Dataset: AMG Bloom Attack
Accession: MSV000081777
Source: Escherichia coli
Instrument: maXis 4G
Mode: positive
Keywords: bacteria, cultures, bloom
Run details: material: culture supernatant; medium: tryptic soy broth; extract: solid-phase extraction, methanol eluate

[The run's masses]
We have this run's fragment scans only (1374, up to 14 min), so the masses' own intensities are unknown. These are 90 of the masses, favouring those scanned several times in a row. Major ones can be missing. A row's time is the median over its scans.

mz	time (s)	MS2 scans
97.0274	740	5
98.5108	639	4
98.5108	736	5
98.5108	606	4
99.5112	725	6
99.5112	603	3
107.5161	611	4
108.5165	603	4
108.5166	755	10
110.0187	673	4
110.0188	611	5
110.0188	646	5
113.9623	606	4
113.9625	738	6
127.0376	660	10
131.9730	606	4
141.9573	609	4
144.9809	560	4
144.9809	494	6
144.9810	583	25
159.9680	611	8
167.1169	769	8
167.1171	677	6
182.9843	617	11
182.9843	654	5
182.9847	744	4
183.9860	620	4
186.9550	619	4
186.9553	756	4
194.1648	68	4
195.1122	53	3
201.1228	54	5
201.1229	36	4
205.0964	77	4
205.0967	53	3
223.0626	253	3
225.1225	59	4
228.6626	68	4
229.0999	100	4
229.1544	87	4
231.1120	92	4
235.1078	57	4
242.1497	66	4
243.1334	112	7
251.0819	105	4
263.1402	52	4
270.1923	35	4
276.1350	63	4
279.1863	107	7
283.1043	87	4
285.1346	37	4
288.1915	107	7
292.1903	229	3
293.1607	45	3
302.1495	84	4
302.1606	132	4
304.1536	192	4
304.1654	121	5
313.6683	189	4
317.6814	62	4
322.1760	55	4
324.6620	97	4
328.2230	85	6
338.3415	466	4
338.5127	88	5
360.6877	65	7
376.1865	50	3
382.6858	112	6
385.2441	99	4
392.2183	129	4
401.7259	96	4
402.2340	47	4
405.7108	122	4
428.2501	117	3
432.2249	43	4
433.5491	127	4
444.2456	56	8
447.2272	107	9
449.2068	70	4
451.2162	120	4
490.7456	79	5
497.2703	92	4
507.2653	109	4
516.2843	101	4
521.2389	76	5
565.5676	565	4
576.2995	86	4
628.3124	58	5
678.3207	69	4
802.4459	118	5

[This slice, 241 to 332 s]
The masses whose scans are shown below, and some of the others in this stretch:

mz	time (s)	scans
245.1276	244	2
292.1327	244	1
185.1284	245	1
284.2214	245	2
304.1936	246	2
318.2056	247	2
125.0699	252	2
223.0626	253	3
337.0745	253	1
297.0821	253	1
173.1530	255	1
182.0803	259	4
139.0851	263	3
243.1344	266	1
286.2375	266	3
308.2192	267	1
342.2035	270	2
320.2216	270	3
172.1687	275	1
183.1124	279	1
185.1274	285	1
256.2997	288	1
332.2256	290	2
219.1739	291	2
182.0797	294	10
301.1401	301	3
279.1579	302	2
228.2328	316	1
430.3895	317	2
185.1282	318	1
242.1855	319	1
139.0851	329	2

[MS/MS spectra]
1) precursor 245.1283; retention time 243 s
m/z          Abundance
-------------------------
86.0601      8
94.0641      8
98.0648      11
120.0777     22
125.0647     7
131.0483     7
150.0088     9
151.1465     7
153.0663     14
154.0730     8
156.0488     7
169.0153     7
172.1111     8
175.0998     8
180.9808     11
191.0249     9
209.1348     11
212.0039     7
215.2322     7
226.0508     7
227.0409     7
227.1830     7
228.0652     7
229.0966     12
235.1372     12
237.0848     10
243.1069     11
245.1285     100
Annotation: Tentative composition C14H17N2O2+.

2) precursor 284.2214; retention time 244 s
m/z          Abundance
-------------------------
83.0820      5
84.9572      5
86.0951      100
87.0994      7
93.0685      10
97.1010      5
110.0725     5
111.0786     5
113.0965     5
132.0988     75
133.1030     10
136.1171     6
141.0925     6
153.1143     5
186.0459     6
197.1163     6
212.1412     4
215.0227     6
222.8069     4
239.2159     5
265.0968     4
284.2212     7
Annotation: Likely formula C16H29NO3 ([M+H]+, ion C16H30NO3+). Estimated probability 0.94. Likely class: Carboxylic acids and derivatives.
Peak assignments:
86.0951: C5H12N+
93.0685: C7H9+
97.1010: C7H13+
111.0786: C7H11O+
113.0965: C7H13O+
197.1163: C11H17O3+ loss of C5H13N
284.2212: C16H30NO3+ precursor

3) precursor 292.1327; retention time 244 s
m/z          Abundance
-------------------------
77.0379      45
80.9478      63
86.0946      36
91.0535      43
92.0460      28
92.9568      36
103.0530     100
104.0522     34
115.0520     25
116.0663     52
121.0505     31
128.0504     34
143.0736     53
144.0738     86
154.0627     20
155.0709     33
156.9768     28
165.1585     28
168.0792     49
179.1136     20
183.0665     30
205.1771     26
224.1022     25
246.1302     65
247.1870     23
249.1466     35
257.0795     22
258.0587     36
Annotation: Tentative composition C19H18NO2+.

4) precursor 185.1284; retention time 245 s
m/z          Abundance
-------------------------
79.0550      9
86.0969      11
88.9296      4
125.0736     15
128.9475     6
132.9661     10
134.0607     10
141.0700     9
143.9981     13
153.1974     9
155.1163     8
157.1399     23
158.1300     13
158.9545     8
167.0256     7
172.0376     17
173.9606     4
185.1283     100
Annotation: Composition C9H17N2O2+; not identified further. A better scan would help confirm this.

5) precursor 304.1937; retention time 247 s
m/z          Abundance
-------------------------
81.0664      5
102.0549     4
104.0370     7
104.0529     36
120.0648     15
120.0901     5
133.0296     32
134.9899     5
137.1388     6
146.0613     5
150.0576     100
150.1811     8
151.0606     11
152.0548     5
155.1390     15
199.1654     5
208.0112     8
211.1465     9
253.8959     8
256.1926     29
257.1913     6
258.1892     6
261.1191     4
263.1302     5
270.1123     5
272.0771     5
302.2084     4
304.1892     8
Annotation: Likely 2-(decanoylamino)-4-methylsulfanylbutanoic acid, CCCCCCCCCC(=O)NC(CCSC)C(=O)O (C15H29NO3S, [M+H]+). Estimated probability 0.84. Likely class: Carboxylic acids and derivatives.
Peak assignments:
102.0549: C4H8NO2+
104.0529: C4H10NS+
120.0648: C4H10NO3+
133.0296: C5H9O2S+ from *C(CCSC)C(=O)O
146.0613: C6H12NOS+
150.0576: C5H12NO2S+ from *NC(CCSC)C(=O)O
258.1892: C14H28NOS+ loss of CH2O2
304.1892: C15H30NO3S+ precursor
Ranked candidates for C15H29NO3S [M+H]+:
2-(decanoylamino)-4-methylsulfanylbutanoic acid, CCCCCCCCCC(=O)NC(CCSC)C(=O)O: 0.84
none of these: 0.16

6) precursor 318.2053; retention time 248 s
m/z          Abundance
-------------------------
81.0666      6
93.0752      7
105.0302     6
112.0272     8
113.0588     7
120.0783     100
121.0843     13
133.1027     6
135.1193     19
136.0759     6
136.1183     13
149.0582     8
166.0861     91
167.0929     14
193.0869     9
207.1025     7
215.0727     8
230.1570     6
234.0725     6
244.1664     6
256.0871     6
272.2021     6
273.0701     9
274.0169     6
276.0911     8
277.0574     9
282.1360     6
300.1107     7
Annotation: Composition C19H28NO3+; not identified further. Estimated probability 0.97. Likely class: Carboxylic acids and derivatives.
Peak assignments:
113.0588: C6H9O2+
120.0783: C8H10N+
136.0759: C8H10NO+
149.0582: C9H9O2+
166.0861: C9H12NO2+
244.1664: C16H22NO+ loss of C3H6O2

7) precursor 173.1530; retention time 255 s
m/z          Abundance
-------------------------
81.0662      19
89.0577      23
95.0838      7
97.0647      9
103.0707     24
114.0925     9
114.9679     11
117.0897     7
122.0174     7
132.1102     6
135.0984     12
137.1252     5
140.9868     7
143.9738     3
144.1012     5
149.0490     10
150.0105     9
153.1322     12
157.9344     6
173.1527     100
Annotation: Likely formula C10H20O2 ([M+H]+, ion C10H21O2+).

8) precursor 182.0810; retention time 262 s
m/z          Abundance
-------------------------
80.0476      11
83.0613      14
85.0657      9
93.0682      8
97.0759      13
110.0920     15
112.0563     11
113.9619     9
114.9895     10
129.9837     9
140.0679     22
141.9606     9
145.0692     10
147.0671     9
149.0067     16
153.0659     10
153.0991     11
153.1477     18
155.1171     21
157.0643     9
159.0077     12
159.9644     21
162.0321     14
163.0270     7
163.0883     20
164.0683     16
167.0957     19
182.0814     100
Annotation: Tentative composition C9H12NO3+.

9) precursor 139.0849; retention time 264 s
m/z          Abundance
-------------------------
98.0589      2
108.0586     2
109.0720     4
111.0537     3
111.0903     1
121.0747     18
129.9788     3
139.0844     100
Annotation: Tentative composition C7H11N2O+. Estimated probability 0.79.
Peak assignments:
98.0589: C5H8NO+ loss of C2H3N
111.0537: C5H7N2O+ loss of C2H4
111.0903: C6H11N2+ loss of CO
121.0747: C7H9N2+ loss of H2O
139.0844: C7H11N2O+ precursor

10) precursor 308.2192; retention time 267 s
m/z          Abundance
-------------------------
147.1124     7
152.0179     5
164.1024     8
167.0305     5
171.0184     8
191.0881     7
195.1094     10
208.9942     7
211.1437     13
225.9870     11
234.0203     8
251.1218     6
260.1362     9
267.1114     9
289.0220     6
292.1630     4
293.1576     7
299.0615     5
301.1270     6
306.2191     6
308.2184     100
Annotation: Composition C16H31NNaO3+; not identified further. Another ion of the same compound would help confirm this.

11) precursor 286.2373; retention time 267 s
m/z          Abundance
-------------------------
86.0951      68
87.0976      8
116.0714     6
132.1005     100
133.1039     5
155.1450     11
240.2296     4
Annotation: Tentatively 2-(decanoylamino)hexanoic acid, CCCCCCCCCC(=O)NC(CCCC)C(=O)O or a related isomer (C16H31NO3, [M+H]+). Estimated probability 0.51. Likely class: Carboxylic acids and derivatives.
Peak assignments:
86.0951: C5H12N+
116.0714: C5H10NO2+
132.1005: C6H14NO2+
240.2296: C15H30NO+ loss of CH2O2

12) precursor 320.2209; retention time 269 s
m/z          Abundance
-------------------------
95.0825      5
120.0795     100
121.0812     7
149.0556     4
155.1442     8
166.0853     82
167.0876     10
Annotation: Neutral formula C19H29NO3 ([M+H]+); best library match Phe-C10:0, SMILES CCCCCCCCCC(=O)NC(Cc1ccccc1)C(=O)O.
Peak assignments:
120.0795: C8H10N+ phenylalanine immonium
166.0853: C9H12NO2+ from *NC(Cc1ccccc1)C(=O)O

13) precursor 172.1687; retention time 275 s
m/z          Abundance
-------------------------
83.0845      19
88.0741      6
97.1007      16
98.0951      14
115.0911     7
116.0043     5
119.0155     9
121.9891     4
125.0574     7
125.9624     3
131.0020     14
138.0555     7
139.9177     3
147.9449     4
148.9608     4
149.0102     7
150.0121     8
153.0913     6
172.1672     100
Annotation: Tentative composition C10H22NO+. A better scan would help confirm this.

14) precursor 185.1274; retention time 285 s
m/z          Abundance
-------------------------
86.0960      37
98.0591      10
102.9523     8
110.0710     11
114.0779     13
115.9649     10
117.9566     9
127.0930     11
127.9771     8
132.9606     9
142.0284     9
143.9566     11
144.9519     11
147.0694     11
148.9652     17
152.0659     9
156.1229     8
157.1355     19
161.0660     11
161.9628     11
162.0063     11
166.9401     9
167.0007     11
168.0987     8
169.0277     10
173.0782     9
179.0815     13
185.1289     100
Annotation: Tentative composition C9H17N2O2+. A better scan would help confirm this.

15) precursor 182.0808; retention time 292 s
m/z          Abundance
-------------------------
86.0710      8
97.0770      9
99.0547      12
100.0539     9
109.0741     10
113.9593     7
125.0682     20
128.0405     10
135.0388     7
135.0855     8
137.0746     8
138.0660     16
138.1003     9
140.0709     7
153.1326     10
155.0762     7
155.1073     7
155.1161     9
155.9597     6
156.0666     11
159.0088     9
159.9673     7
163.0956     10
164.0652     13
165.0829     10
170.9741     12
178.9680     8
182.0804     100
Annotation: Tentative composition C9H12NO3+.

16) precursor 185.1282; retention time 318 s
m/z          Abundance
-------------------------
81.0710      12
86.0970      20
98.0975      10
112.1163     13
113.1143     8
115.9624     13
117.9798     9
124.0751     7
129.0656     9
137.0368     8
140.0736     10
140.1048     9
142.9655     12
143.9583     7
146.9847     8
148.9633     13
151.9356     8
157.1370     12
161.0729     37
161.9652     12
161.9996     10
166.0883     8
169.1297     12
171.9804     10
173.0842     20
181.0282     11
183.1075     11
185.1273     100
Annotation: Tentative composition C9H17N2O2+. A better scan would help confirm this.

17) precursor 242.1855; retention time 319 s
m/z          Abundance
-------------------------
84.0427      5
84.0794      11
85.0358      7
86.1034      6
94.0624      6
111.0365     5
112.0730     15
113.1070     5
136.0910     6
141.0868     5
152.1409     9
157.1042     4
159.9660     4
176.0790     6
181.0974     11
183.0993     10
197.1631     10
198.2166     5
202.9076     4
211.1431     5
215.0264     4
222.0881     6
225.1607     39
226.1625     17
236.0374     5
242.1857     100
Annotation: Tentative composition C12H24N3O2+. A better scan would help confirm this.

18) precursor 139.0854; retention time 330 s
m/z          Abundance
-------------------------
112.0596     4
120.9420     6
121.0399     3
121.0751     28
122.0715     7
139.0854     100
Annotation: Likely formula C7H10N2O ([M+H]+, ion C7H11N2O+). A better scan would help confirm this. Estimated probability 0.73.
Peak assignments:
121.0751: C7H9N2+ loss of H2O
139.0854: C7H11N2O+ precursor

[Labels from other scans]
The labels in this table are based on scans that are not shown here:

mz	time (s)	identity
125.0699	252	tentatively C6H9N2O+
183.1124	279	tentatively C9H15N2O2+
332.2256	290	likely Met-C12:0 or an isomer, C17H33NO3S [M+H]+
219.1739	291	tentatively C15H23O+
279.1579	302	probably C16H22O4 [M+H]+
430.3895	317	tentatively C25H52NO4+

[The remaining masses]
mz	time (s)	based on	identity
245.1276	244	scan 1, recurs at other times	tentatively C14H17N2O2+ (perhaps background, or a peak's tail)
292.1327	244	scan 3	tentatively C19H18NO2+
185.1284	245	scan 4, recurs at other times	probably C9H17N2O2+ (perhaps background, or a peak's tail)
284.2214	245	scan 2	probably C16H29NO3 [M+H]+
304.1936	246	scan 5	likely 2-(decanoylamino)-4-methylsulfanylbutanoic acid, C15H29NO3S [M+H]+
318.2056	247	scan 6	C19H28NO3+
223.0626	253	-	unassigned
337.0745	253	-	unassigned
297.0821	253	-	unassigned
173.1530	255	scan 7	probably C10H20O2 [M+H]+
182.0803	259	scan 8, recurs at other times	tentatively C9H12NO3+ (perhaps background, or a peak's tail)
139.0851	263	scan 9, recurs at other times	tentatively C7H11N2O+ (perhaps background, or a peak's tail)
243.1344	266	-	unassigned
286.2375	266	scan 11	tentatively 2-(decanoylamino)hexanoic acid or an isomer, C16H31NO3 [M+H]+
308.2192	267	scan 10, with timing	probably [M+Na]+ of the molecule that gives 286.2375 (tentatively 2-(decanoylamino)hexanoic acid or an isomer)
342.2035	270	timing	probably [M+Na]+ of the molecule that gives 320.2216 (putatively Phe-C10:0)
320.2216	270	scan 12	putatively Phe-C10:0, C19H29NO3 [M+H]+
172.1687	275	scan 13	tentatively C10H22NO+
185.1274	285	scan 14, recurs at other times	tentatively C9H17N2O2+ (perhaps background, or a peak's tail)
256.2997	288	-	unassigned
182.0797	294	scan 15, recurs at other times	tentatively C9H12NO3+ (perhaps background, or a peak's tail)
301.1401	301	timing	probably [M+Na]+ of the molecule that gives 279.1579 (C16H22O4)
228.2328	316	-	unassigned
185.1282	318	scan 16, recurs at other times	tentatively C9H17N2O2+ (perhaps background, or a peak's tail)
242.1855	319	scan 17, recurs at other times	tentatively C12H24N3O2+ (perhaps background, or a peak's tail)
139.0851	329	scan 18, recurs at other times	probably C7H10N2O [M+H]+ (perhaps background, or a peak's tail)

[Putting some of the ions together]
- At 266 s, 2 masses probably come from one molecule, tentatively 2-(decanoylamino)hexanoic acid or an isomer (C16H31NO3): 286.2375 [M+H]+ and 308.2192 [M+Na]+.
- At 270 s, 2 masses probably come from one molecule, putatively Phe-C10:0 (C19H29NO3): 320.2216 [M+H]+ and 342.2035 [M+Na]+.
- At 302 s, 2 masses probably come from one molecule, C16H22O4: 279.1579 [M+H]+ and 301.1401 [M+Na]+.